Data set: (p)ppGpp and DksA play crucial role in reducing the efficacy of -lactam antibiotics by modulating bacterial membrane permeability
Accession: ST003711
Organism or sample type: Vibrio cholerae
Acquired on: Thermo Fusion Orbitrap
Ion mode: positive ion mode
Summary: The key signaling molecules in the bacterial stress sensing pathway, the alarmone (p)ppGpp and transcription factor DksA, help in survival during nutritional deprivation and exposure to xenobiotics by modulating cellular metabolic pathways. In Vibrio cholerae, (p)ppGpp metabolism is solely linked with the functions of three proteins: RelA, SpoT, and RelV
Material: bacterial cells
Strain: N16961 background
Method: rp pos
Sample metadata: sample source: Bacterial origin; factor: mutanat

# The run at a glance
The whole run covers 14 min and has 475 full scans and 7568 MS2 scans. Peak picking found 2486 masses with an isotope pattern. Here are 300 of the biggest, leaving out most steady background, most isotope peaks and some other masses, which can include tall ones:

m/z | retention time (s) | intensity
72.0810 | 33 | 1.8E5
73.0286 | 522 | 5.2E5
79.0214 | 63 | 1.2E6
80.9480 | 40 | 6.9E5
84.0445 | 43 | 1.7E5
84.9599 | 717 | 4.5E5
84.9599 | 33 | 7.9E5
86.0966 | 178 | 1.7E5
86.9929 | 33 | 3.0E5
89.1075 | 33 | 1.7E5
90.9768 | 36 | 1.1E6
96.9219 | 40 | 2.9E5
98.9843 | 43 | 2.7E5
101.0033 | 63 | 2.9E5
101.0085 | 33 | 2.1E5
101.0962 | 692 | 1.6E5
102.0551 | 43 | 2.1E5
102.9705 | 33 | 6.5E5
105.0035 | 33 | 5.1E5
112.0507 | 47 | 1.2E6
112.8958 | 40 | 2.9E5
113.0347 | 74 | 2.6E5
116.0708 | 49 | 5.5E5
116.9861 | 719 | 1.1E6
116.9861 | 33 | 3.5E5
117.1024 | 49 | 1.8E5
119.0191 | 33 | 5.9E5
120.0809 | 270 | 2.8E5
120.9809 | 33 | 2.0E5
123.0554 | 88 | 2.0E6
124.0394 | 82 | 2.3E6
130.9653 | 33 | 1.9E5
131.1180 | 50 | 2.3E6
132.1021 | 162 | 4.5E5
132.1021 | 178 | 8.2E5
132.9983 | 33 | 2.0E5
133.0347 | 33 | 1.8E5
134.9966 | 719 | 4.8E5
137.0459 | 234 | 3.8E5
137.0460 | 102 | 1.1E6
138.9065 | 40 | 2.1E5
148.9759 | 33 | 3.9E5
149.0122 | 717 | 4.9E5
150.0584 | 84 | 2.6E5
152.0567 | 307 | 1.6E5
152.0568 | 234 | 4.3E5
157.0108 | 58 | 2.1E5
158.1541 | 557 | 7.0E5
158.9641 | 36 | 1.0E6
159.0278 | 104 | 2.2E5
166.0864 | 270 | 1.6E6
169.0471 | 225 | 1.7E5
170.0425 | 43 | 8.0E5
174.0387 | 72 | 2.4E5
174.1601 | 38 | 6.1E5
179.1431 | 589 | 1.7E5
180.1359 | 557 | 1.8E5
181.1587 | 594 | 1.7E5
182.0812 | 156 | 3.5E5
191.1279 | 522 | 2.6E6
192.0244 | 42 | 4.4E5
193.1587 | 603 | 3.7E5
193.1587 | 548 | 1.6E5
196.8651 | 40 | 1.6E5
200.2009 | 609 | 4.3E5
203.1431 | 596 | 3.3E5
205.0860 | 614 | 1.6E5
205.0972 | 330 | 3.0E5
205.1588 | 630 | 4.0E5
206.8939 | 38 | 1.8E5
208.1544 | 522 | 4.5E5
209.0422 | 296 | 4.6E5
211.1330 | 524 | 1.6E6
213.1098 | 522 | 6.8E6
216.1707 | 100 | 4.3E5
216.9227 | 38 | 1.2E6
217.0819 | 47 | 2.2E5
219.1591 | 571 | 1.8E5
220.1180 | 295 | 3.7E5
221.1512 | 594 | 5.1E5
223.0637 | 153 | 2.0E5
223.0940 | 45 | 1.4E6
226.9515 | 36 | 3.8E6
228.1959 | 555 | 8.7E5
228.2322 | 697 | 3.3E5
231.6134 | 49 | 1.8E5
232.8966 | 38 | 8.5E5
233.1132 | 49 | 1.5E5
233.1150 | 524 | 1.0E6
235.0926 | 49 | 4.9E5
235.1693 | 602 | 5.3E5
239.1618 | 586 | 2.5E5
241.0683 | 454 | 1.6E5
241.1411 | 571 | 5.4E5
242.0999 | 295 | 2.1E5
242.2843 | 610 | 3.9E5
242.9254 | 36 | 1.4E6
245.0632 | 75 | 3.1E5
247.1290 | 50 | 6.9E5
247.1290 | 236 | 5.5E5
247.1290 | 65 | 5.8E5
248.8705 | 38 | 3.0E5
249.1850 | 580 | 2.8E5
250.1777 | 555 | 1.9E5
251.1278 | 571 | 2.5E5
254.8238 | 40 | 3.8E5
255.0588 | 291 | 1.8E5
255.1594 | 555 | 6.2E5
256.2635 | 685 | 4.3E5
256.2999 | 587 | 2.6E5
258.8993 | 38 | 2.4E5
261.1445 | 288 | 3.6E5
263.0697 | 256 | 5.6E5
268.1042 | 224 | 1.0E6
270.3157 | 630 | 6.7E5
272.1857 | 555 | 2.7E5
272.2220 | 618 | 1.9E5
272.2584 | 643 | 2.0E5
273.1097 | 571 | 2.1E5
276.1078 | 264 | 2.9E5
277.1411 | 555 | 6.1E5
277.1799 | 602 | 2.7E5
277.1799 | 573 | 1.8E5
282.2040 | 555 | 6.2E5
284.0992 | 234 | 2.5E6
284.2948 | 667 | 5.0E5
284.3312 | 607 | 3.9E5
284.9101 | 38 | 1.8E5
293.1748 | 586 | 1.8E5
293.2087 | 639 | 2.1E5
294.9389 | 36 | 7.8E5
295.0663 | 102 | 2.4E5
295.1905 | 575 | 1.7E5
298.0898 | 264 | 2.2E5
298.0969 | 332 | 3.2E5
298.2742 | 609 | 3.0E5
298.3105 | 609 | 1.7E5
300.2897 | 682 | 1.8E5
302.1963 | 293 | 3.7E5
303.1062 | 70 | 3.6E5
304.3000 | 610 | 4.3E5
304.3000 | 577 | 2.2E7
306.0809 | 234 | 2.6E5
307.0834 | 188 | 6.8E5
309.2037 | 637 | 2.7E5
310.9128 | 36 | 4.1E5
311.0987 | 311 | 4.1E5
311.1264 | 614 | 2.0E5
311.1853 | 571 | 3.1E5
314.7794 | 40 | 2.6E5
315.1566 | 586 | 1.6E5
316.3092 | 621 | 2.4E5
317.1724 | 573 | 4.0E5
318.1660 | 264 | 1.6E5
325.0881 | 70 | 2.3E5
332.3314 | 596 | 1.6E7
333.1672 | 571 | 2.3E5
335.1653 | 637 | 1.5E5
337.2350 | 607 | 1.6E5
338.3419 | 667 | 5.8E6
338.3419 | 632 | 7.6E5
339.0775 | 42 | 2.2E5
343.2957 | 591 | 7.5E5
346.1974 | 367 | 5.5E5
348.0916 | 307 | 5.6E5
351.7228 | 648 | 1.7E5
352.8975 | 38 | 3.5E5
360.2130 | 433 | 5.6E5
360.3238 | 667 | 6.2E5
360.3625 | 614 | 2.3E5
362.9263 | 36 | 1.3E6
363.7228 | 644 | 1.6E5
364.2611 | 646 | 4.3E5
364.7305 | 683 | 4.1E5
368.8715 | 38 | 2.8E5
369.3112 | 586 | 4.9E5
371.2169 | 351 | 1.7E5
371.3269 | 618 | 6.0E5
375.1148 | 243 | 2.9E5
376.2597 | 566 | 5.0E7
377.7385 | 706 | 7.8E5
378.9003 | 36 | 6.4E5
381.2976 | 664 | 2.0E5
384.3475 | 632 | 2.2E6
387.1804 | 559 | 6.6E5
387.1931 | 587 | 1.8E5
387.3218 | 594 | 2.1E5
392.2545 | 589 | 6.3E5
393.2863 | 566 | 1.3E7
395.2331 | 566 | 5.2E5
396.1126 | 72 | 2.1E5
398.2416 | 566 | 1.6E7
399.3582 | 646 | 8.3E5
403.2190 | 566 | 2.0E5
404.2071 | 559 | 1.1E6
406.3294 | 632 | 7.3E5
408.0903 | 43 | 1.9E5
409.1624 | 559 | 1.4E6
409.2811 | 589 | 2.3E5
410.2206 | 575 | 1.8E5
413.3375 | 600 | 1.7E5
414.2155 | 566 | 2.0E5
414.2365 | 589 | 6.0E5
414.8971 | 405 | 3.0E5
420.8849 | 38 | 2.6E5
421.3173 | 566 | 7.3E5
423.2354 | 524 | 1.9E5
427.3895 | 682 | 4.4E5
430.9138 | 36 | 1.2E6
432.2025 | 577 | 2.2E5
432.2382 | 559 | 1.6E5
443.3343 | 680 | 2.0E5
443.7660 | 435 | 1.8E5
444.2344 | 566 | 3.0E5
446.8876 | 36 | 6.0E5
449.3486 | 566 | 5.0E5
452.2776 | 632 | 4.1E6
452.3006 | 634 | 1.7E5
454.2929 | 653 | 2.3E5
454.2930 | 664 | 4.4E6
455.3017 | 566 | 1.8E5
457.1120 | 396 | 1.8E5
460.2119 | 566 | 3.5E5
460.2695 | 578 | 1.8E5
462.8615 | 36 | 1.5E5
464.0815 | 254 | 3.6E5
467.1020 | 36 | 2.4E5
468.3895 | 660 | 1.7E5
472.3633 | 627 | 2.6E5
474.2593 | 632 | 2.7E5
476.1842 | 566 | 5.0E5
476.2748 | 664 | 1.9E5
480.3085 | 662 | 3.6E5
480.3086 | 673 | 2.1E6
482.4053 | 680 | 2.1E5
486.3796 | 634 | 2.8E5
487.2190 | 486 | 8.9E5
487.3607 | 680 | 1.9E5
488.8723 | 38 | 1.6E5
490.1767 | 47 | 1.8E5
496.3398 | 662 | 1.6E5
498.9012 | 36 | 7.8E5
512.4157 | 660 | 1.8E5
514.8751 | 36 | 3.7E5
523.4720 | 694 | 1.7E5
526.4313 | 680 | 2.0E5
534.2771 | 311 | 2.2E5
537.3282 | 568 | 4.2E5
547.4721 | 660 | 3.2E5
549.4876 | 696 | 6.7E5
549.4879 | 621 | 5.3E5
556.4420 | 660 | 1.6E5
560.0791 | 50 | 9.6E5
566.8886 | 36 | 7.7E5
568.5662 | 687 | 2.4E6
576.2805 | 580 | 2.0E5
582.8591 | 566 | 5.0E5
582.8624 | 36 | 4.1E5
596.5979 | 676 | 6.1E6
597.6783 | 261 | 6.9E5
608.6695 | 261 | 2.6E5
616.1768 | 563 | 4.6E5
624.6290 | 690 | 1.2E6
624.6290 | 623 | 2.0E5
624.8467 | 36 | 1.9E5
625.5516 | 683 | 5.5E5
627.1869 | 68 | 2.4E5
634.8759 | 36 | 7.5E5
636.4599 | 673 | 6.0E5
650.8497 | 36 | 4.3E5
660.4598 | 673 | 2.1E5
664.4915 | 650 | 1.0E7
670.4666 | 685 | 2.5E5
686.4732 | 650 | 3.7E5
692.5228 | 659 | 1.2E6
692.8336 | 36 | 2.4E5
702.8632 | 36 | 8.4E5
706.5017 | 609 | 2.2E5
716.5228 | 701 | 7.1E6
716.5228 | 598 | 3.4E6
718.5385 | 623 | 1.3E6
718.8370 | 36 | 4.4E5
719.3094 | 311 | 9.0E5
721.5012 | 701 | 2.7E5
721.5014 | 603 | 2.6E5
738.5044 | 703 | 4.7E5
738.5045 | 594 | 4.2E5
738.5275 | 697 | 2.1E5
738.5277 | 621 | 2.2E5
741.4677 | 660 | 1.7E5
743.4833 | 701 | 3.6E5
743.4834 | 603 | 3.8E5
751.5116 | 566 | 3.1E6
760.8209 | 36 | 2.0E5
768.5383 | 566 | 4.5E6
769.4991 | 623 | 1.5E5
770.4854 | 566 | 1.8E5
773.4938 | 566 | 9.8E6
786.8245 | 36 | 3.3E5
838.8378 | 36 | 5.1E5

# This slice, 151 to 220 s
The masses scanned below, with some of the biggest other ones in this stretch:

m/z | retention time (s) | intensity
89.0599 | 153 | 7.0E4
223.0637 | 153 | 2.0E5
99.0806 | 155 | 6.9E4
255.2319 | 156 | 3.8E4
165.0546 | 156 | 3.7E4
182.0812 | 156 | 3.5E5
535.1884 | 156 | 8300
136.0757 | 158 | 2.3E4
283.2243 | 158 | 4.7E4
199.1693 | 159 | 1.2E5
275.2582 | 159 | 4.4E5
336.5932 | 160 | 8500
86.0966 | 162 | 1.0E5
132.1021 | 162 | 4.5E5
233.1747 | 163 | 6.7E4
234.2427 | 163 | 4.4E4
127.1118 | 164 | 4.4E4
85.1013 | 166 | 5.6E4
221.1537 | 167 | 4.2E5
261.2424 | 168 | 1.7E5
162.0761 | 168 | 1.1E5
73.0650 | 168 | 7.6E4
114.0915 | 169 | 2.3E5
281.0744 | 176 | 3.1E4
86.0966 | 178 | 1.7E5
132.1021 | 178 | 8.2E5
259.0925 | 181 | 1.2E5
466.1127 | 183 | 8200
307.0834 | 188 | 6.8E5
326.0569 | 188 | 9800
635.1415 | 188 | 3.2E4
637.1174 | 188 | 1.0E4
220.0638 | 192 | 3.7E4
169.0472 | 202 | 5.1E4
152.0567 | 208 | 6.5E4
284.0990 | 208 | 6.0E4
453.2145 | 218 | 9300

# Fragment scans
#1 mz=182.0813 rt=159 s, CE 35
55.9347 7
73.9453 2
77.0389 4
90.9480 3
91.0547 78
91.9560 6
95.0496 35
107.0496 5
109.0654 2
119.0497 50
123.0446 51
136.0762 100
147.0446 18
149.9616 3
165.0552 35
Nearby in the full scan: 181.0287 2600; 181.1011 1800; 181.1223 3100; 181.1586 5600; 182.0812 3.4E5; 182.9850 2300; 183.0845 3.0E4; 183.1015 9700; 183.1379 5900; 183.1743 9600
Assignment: Level 2: Tyrosine | C9H11NO3 | [M+H]+ | NC(Cc1ccc(O)cc1)C(=O)O.
Annotated peaks: 91.0547 C7H7+; 95.0496 C6H7O+; 107.0496 C7H7O+; 109.0654 C7H9O+; 119.0497 C8H7O+; 123.0446 C7H7O2+; 136.0762 C8H10NO+; 147.0446 C9H7O2+; 165.0552 C9H9O3+

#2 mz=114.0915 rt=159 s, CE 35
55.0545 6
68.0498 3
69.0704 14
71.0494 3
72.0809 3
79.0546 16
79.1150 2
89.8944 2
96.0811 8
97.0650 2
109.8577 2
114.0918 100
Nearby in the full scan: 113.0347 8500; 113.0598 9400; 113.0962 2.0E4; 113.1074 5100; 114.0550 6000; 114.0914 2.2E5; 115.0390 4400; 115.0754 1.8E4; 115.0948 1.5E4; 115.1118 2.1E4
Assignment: Ion formula C6H12NO+; adduct and structure open. (p = 1.00).
Annotated peaks: 55.0545 C4H7+; 68.0498 C4H6N+; 69.0704 C5H9+; 71.0494 C4H7O+; 72.0809 C4H10N+; 79.0546 C6H7+; 96.0811 C6H10N+; 97.0650 C6H9O+; 114.0918 C6H12NO+ precursor

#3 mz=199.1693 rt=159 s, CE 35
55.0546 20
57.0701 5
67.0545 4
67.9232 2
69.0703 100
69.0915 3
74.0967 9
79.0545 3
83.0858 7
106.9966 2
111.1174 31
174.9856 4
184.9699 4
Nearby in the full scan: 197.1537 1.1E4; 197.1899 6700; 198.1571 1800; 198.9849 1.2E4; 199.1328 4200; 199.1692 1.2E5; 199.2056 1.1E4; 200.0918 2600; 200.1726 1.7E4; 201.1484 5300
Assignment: Ion formula C12H23O2+; adduct and structure open. (p = 1.00).
Annotated peaks: 55.0546 C4H7+; 57.0701 C4H9+; 67.0545 C5H7+; 69.0703 C5H9+; 83.0858 C6H11+; 111.1174 C8H15+

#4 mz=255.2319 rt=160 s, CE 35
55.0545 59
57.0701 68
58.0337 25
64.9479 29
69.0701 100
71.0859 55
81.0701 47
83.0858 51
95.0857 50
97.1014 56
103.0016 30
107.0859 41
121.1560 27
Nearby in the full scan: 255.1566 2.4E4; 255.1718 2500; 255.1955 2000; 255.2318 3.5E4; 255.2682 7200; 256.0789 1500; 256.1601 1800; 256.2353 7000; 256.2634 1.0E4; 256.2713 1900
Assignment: Ion formula C16H31O2+; adduct and structure open. (p = 1.00).
Annotated peaks: 55.0545 C4H7+; 57.0701 C4H9+; 69.0701 C5H9+; 71.0859 C5H11+; 81.0701 C6H9+; 83.0858 C6H11+; 95.0857 C7H11+; 97.1014 C7H13+; 107.0859 C8H11+

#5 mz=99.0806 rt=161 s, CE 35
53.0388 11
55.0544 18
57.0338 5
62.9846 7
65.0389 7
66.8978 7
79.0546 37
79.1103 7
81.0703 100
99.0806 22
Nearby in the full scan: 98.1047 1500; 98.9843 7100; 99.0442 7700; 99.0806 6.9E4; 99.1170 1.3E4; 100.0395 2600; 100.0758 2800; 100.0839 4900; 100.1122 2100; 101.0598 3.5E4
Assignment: Likely formula C6H10O ([M+H]+, ion C6H11O+). (p = 0.77).
Annotated peaks: 53.0388 C4H5+; 55.0544 C4H7+; 57.0338 C3H5O+; 65.0389 C5H5+; 81.0703 C6H9+; 99.0806 C6H11O+ precursor
Ranked candidates for C6H10O [M+H]+: Cyclohexanone, O=C1CCCCC1: 21%; 3-methylcyclopentanone, CC1CCC(=O)C1: 8%; 4-hexen-3-one, CC=CC(=O)CC: 7%; none of these: 64%

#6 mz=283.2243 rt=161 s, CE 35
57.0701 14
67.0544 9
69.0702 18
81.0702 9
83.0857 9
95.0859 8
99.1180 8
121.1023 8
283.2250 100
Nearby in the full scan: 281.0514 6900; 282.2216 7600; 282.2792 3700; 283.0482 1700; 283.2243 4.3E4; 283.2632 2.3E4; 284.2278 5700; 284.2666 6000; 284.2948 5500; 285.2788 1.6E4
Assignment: Likely formula C15H32O3 ([M+Na]+, ion C15H32NaO3+). Another ion of the same compound would help confirm this. (p = 0.90).
Annotated peaks: 57.0701 C4H9+; 67.0544 C5H7+; 69.0702 C5H9+; 81.0702 C6H9+; 83.0857 C6H11+; 95.0859 C7H11+; 99.1180 C7H15+; 121.1023 C9H13+; 283.2250 C15H32NaO3+ precursor

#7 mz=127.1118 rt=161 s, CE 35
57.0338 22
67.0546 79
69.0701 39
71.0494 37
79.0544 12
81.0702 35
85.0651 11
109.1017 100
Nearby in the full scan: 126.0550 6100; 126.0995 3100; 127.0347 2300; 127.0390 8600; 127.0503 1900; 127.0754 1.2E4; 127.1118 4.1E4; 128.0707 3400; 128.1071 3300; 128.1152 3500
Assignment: Likely formula C8H14O ([M+H]+, ion C8H15O+). (p = 0.92).
Annotated peaks: 57.0338 C3H5O+; 67.0546 C5H7+; 69.0701 C5H9+; 71.0494 C4H7O+; 79.0544 C6H7+; 81.0702 C6H9+; 85.0651 C5H9O+; 109.1017 C8H13+

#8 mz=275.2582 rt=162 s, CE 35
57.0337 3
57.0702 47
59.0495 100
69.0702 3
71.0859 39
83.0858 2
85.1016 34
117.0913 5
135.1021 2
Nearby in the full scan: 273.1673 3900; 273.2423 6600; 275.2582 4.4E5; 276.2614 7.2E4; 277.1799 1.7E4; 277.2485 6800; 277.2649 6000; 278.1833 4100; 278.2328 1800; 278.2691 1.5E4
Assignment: Likely formula C16H34O3 ([M+H]+, ion C16H35O3+). (p = 0.99).
Annotated peaks: 57.0702 C4H9+; 59.0495 C3H7O+; 71.0859 C5H11+; 85.1016 C6H13+; 117.0913 C6H13O2+
Ranked candidates for C16H34O3 [M+H]+: 1-(1-decoxypropan-2-yloxy)propan-2-ol, CCCCCCCCCCOCC(C)OCC(C)O: 11%; CC(C)CCCC(C)CCOCC(C)OCC(C)O (in silico): 8%; none of these: 81%

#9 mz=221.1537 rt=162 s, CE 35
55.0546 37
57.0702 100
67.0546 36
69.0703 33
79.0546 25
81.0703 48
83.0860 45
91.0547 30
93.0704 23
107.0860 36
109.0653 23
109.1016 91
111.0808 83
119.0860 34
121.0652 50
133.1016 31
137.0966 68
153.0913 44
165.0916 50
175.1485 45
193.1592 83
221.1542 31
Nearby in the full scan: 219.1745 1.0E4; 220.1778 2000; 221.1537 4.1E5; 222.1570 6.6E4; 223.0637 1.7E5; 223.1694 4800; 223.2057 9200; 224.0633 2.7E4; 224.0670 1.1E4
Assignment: Ion formula C14H21O2+; adduct and structure open. (p = 1.00).
Annotated peaks: 55.0546 C4H7+; 57.0702 C4H9+; 67.0546 C5H7+; 69.0703 C5H9+; 79.0546 C6H7+; 81.0703 C6H9+; 83.0860 C6H11+; 91.0547 C7H7+; 93.0704 C7H9+; 107.0860 C8H11+; 109.0653 C7H9O+; 109.1016 C8H13+; 111.0808 C7H11O+; 119.0860 C9H11+; 121.0652 C8H9O+; 133.1016 C10H13+; 137.0966 C9H13O+; 153.0913 C9H13O2+; 165.0916 C10H13O2+; 175.1485 C13H19+; 193.1592 C13H21O+; 221.1542 C14H21O2+ precursor

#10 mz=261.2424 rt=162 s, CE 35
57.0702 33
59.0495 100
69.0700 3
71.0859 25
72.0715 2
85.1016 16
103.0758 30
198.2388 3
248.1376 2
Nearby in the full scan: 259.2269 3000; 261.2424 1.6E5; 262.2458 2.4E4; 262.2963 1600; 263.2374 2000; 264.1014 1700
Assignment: Likely formula C15H32O3 ([M+H]+, ion C15H33O3+). (p = 0.97).
Annotated peaks: 57.0702 C4H9+; 59.0495 C3H7O+; 71.0859 C5H11+; 85.1016 C6H13+; 103.0758 C5H11O2+
Ranked candidates for C15H32O3 [M+H]+: 1-[2-(2-methoxyethoxy)ethoxy]decane, CCCCCCCCCCOCCOCCOC: 45%; none of these: 55%

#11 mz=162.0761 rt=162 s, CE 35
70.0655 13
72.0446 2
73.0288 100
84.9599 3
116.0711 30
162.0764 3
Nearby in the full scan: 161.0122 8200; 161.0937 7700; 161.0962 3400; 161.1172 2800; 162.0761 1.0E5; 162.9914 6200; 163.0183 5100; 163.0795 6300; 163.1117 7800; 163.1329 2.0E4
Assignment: Ion formula C6H12NO4+; adduct and structure open. (p = 0.99).
Annotated peaks: 70.0655 C4H8N+; 73.0288 C3H5O2+; 116.0711 C5H10NO2+; 162.0764 C6H12NO4+ precursor

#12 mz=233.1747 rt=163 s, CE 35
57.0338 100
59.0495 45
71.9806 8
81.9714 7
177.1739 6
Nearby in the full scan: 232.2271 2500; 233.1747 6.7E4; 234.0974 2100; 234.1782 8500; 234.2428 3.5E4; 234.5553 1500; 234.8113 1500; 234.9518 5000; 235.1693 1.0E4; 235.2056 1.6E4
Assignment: Ion formula C12H25O4+; adduct and structure open. (p = 0.94).
Annotated peaks: 57.0338 C3H5O+; 59.0495 C3H7O+
Ranked candidates: Tetrapropylene glycol, CC(O)COC(C)COC(C)COC(C)CO as [M+H-H2O]+: 5%; 3-[3-(3-prop-2-enoxypropoxy)propoxy]propan-1-ol, C=CCOCCCOCCCOCCCO as [M+H]+: 5%; CC=COC(C)COCC(C)OCC(C)O as [M+H]+ (in silico): 3%; none of these: 87%

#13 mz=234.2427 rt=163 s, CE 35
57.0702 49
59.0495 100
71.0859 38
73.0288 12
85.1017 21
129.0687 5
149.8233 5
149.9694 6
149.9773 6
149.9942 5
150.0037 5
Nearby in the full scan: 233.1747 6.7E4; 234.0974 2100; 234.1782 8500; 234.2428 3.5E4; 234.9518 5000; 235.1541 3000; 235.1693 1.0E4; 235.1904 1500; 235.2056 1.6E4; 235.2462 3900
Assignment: Likely formula C13H28O2 ([M+NH4]+, ion C13H32NO2+). (p = 0.91). Likely class: Organooxygen compounds.
Annotated peaks: 57.0702 C4H9+; 59.0495 C3H7O+; 71.0859 C5H11+; 85.1017 C6H13+

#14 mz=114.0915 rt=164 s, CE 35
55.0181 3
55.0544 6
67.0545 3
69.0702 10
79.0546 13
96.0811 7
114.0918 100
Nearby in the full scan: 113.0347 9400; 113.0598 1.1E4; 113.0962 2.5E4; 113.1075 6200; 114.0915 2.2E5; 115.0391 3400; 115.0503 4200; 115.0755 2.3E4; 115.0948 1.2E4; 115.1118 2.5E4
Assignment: Ion formula C6H12NO+; adduct and structure open. (p = 1.00).
Annotated peaks: 55.0181 C3H3O+; 55.0544 C4H7+; 67.0545 C5H7+; 69.0702 C5H9+; 79.0546 C6H7+; 96.0811 C6H10N+; 114.0918 C6H12NO+ precursor

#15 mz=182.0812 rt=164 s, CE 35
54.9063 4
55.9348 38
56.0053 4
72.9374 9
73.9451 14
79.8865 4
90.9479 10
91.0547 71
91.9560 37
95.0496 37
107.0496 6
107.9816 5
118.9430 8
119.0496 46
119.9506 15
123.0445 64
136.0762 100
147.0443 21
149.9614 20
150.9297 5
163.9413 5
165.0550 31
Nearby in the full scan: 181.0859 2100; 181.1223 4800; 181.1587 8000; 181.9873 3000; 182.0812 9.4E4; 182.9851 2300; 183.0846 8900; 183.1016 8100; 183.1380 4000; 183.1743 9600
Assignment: C9H11NO3, [M+H]+: Tyrosine or an isomer (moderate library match). NC(Cc1ccc(O)cc1)C(=O)O.
Annotated peaks: 91.0547 C7H7+; 95.0496 C6H7O+; 107.0496 C7H7O+; 119.0496 C8H7O+; 123.0445 C7H7O2+; 136.0762 C8H10NO+; 147.0443 C9H7O2+; 165.0550 C9H9O3+

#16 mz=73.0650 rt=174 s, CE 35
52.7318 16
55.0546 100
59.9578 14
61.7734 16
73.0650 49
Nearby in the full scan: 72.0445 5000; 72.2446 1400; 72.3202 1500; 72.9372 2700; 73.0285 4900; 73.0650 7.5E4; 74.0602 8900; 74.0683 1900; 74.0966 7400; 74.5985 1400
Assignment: Ion formula C4H9O+; adduct and structure open. (p = 0.99).
Annotated peaks: 55.0546 C4H7+; 73.0650 C4H9O+ precursor
Ranked candidates for C4H8O [M+H]+: 2-methylpropanal, CC(C)C=O: 14%; Butanone, CCC(C)=O: 8%; Butanal, CCCC=O: 3%; none of these: 75%

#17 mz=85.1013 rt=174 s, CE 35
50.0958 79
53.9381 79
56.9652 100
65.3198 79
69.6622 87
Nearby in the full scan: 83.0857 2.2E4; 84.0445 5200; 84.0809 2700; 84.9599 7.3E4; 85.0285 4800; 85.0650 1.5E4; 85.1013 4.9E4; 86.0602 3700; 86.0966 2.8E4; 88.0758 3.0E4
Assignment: Ion formula C6H13+; adduct and structure open. A better scan would help confirm this. Some main peaks are unassigned, so the spectrum may be mixed. The spectrum may be mixed.

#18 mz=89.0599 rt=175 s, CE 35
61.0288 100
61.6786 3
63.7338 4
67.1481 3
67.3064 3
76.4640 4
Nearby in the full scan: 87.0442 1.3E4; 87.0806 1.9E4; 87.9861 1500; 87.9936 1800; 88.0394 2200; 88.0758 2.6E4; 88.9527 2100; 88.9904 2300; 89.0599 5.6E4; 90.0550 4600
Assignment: Tentatively Ethyl acetate, CCOC(C)=O (C4H8O2, [M+H]+). A better scan would help confirm this. (p = 0.54).
Annotated peaks: 61.0288 C2H5O2+
Ranked candidates for C4H8O2 [M+H]+: Ethyl acetate, CCOC(C)=O: 54%; Isopropyl formate, CC(C)OC=O: 9%; none of these: 37%

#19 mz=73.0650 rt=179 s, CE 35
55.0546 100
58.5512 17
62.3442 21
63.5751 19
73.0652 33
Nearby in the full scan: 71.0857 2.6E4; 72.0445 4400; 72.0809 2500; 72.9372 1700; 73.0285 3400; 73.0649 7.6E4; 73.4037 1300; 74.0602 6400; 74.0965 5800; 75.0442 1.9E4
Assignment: Likely formula C4H8O ([M+H]+, ion C4H9O+). A better scan would help confirm this. (p = 0.90).
Annotated peaks: 55.0546 C4H7+; 73.0652 C4H9O+ precursor
Ranked candidates for C4H8O [M+H]+: 2-methylpropanal, CC(C)C=O: 28%; Butanone, CCC(C)=O: 9%; 3-Buten-1-ol, C=CCCO: 7%; Cyclobutanol, OC1CCC1: 6%; none of these: 50%

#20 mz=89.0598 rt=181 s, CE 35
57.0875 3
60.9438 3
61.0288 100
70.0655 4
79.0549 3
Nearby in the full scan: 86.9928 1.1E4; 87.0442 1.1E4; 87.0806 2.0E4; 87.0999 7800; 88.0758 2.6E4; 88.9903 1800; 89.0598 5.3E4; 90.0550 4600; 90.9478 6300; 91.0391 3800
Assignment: Likely formula C4H8O2 ([M+H]+, ion C4H9O2+). (p = 0.77).
Annotated peaks: 61.0288 C2H5O2+
Ranked candidates for C4H8O2 [M+H]+: Ethyl acetate, CCOC(C)=O: 33%; Isopropyl formate, CC(C)OC=O: 8%; 1,3-Dioxane, C1COCOC1: 4%; none of these: 55%

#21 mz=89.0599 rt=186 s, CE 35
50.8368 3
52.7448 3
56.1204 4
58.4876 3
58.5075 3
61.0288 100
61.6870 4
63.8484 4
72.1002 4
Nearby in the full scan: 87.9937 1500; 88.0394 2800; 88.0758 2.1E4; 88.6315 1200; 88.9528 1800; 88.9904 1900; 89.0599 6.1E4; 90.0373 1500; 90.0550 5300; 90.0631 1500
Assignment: Tentatively Ethyl acetate, CCOC(C)=O (C4H8O2, [M+H]+). A better scan would help confirm this. (p = 0.54).
Annotated peaks: 61.0288 C2H5O2+
Ranked candidates for C4H8O2 [M+H]+: Ethyl acetate, CCOC(C)=O: 54%; Isopropyl formate, CC(C)OC=O: 9%; none of these: 37%

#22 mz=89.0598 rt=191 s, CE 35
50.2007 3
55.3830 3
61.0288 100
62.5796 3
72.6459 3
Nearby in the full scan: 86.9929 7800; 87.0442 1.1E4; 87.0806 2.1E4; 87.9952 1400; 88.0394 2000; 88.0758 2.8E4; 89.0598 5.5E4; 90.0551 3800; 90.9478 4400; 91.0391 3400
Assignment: Tentatively Ethyl acetate, CCOC(C)=O (C4H8O2, [M+H]+). A better scan would help confirm this. (p = 0.54).
Annotated peaks: 61.0288 C2H5O2+
Ranked candidates for C4H8O2 [M+H]+: Ethyl acetate, CCOC(C)=O: 54%; Isopropyl formate, CC(C)OC=O: 7%; 1,3-Dioxane, C1COCOC1: 3%; none of these: 36%

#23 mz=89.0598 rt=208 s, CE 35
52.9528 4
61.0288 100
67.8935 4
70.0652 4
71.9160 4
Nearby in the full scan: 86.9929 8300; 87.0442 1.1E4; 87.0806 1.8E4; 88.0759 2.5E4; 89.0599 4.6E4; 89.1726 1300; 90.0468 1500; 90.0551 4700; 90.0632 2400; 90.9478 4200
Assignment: Likely formula C4H8O2 ([M+H]+, ion C4H9O2+). (p = 0.77).
Annotated peaks: 61.0288 C2H5O2+
Ranked candidates for C4H8O2 [M+H]+: Ethyl acetate, CCOC(C)=O: 32%; Isopropyl formate, CC(C)OC=O: 9%; 1,3-Dioxane, C1COCOC1: 3%; none of these: 56%

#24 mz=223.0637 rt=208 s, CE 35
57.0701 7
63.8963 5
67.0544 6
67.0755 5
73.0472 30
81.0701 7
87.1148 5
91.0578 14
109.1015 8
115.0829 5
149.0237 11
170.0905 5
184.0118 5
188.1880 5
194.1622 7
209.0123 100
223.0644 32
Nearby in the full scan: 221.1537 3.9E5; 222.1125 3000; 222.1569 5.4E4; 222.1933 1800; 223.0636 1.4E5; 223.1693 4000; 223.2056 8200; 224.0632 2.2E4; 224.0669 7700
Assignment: Reads as metal adduct ion. (p = 0.55)

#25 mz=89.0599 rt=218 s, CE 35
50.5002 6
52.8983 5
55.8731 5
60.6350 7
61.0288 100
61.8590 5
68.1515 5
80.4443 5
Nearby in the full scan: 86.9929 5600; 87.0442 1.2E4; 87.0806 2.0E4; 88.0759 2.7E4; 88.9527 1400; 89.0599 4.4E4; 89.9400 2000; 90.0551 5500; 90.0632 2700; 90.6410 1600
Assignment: Ion formula C4H9O2+; adduct and structure open. A better scan would help confirm this. (p = 0.98).
Annotated peaks: 61.0288 C2H5O2+
Ranked candidates for C4H8O2 [M+H]+: Ethyl acetate, CCOC(C)=O: 49%; Isopropyl formate, CC(C)OC=O: 8%; 1,3-Dioxane, C1COCOC1: 3%; none of these: 40%

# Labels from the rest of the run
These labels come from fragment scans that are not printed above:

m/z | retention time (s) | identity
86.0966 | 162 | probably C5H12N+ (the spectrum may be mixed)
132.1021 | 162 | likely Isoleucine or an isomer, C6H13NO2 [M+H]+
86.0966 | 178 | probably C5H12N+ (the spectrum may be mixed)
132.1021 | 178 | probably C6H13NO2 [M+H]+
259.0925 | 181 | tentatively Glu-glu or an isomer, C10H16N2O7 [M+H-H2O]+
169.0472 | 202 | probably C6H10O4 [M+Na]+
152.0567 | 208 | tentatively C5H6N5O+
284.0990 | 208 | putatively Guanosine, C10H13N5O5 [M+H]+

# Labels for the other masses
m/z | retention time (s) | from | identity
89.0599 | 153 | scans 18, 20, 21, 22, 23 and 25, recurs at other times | tentatively Ethyl acetate, C4H8O2 [M+H]+, usually a lab contaminant (perhaps background, or a peak's tail)
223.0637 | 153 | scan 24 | probably a metal adduct ion
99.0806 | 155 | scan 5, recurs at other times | probably C6H10O [M+H]+ (perhaps background, or a peak's tail)
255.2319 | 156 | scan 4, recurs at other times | C16H31O2+ (perhaps background, or a peak's tail)
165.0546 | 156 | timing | probably [M+H-NH3]+ of the molecule that gives 182.0812 (putatively Tyrosine)
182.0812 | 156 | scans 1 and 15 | putatively Tyrosine, C9H11NO3 [M+H]+
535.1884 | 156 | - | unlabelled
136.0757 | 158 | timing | probably an in-source fragment of the molecule that gives 182.0812 (putatively Tyrosine)
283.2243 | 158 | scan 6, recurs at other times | probably C15H32O3 [M+Na]+ (perhaps background, or a peak's tail)
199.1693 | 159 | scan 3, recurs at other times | C12H23O2+ (perhaps background, or a peak's tail)
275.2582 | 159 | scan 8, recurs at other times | probably C16H34O3 [M+H]+ (perhaps background, or a peak's tail)
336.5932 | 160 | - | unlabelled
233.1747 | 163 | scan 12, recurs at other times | C12H25O4+ (perhaps background, or a peak's tail)
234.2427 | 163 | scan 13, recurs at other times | probably C13H28O2 [M+NH4]+ (perhaps background, or a peak's tail)
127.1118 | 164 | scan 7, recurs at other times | probably C8H14O [M+H]+ (perhaps background, or a peak's tail)
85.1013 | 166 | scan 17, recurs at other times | probably C6H13+ (the spectrum may be mixed) (perhaps background, or a peak's tail)
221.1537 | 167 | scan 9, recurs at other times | C14H21O2+ (perhaps background, or a peak's tail)
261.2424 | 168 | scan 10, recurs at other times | probably C15H32O3 [M+H]+ (perhaps background, or a peak's tail)
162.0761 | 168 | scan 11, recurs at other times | C6H12NO4+ (perhaps background, or a peak's tail)
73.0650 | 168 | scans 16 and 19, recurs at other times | probably C4H8O [M+H]+ (perhaps background, or a peak's tail)
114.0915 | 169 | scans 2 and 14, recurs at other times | C6H12NO+ (perhaps background, or a peak's tail)
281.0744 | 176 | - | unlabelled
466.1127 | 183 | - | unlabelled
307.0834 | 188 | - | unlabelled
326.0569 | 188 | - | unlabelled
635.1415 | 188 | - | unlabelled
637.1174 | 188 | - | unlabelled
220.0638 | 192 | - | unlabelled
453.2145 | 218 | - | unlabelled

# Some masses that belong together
- At 156 s, 3 masses probably come from one molecule, putatively Tyrosine (C9H11NO3): 182.0812 [M+H]+, 165.0546 [M+H-NH3]+ and 136.0757 fragment.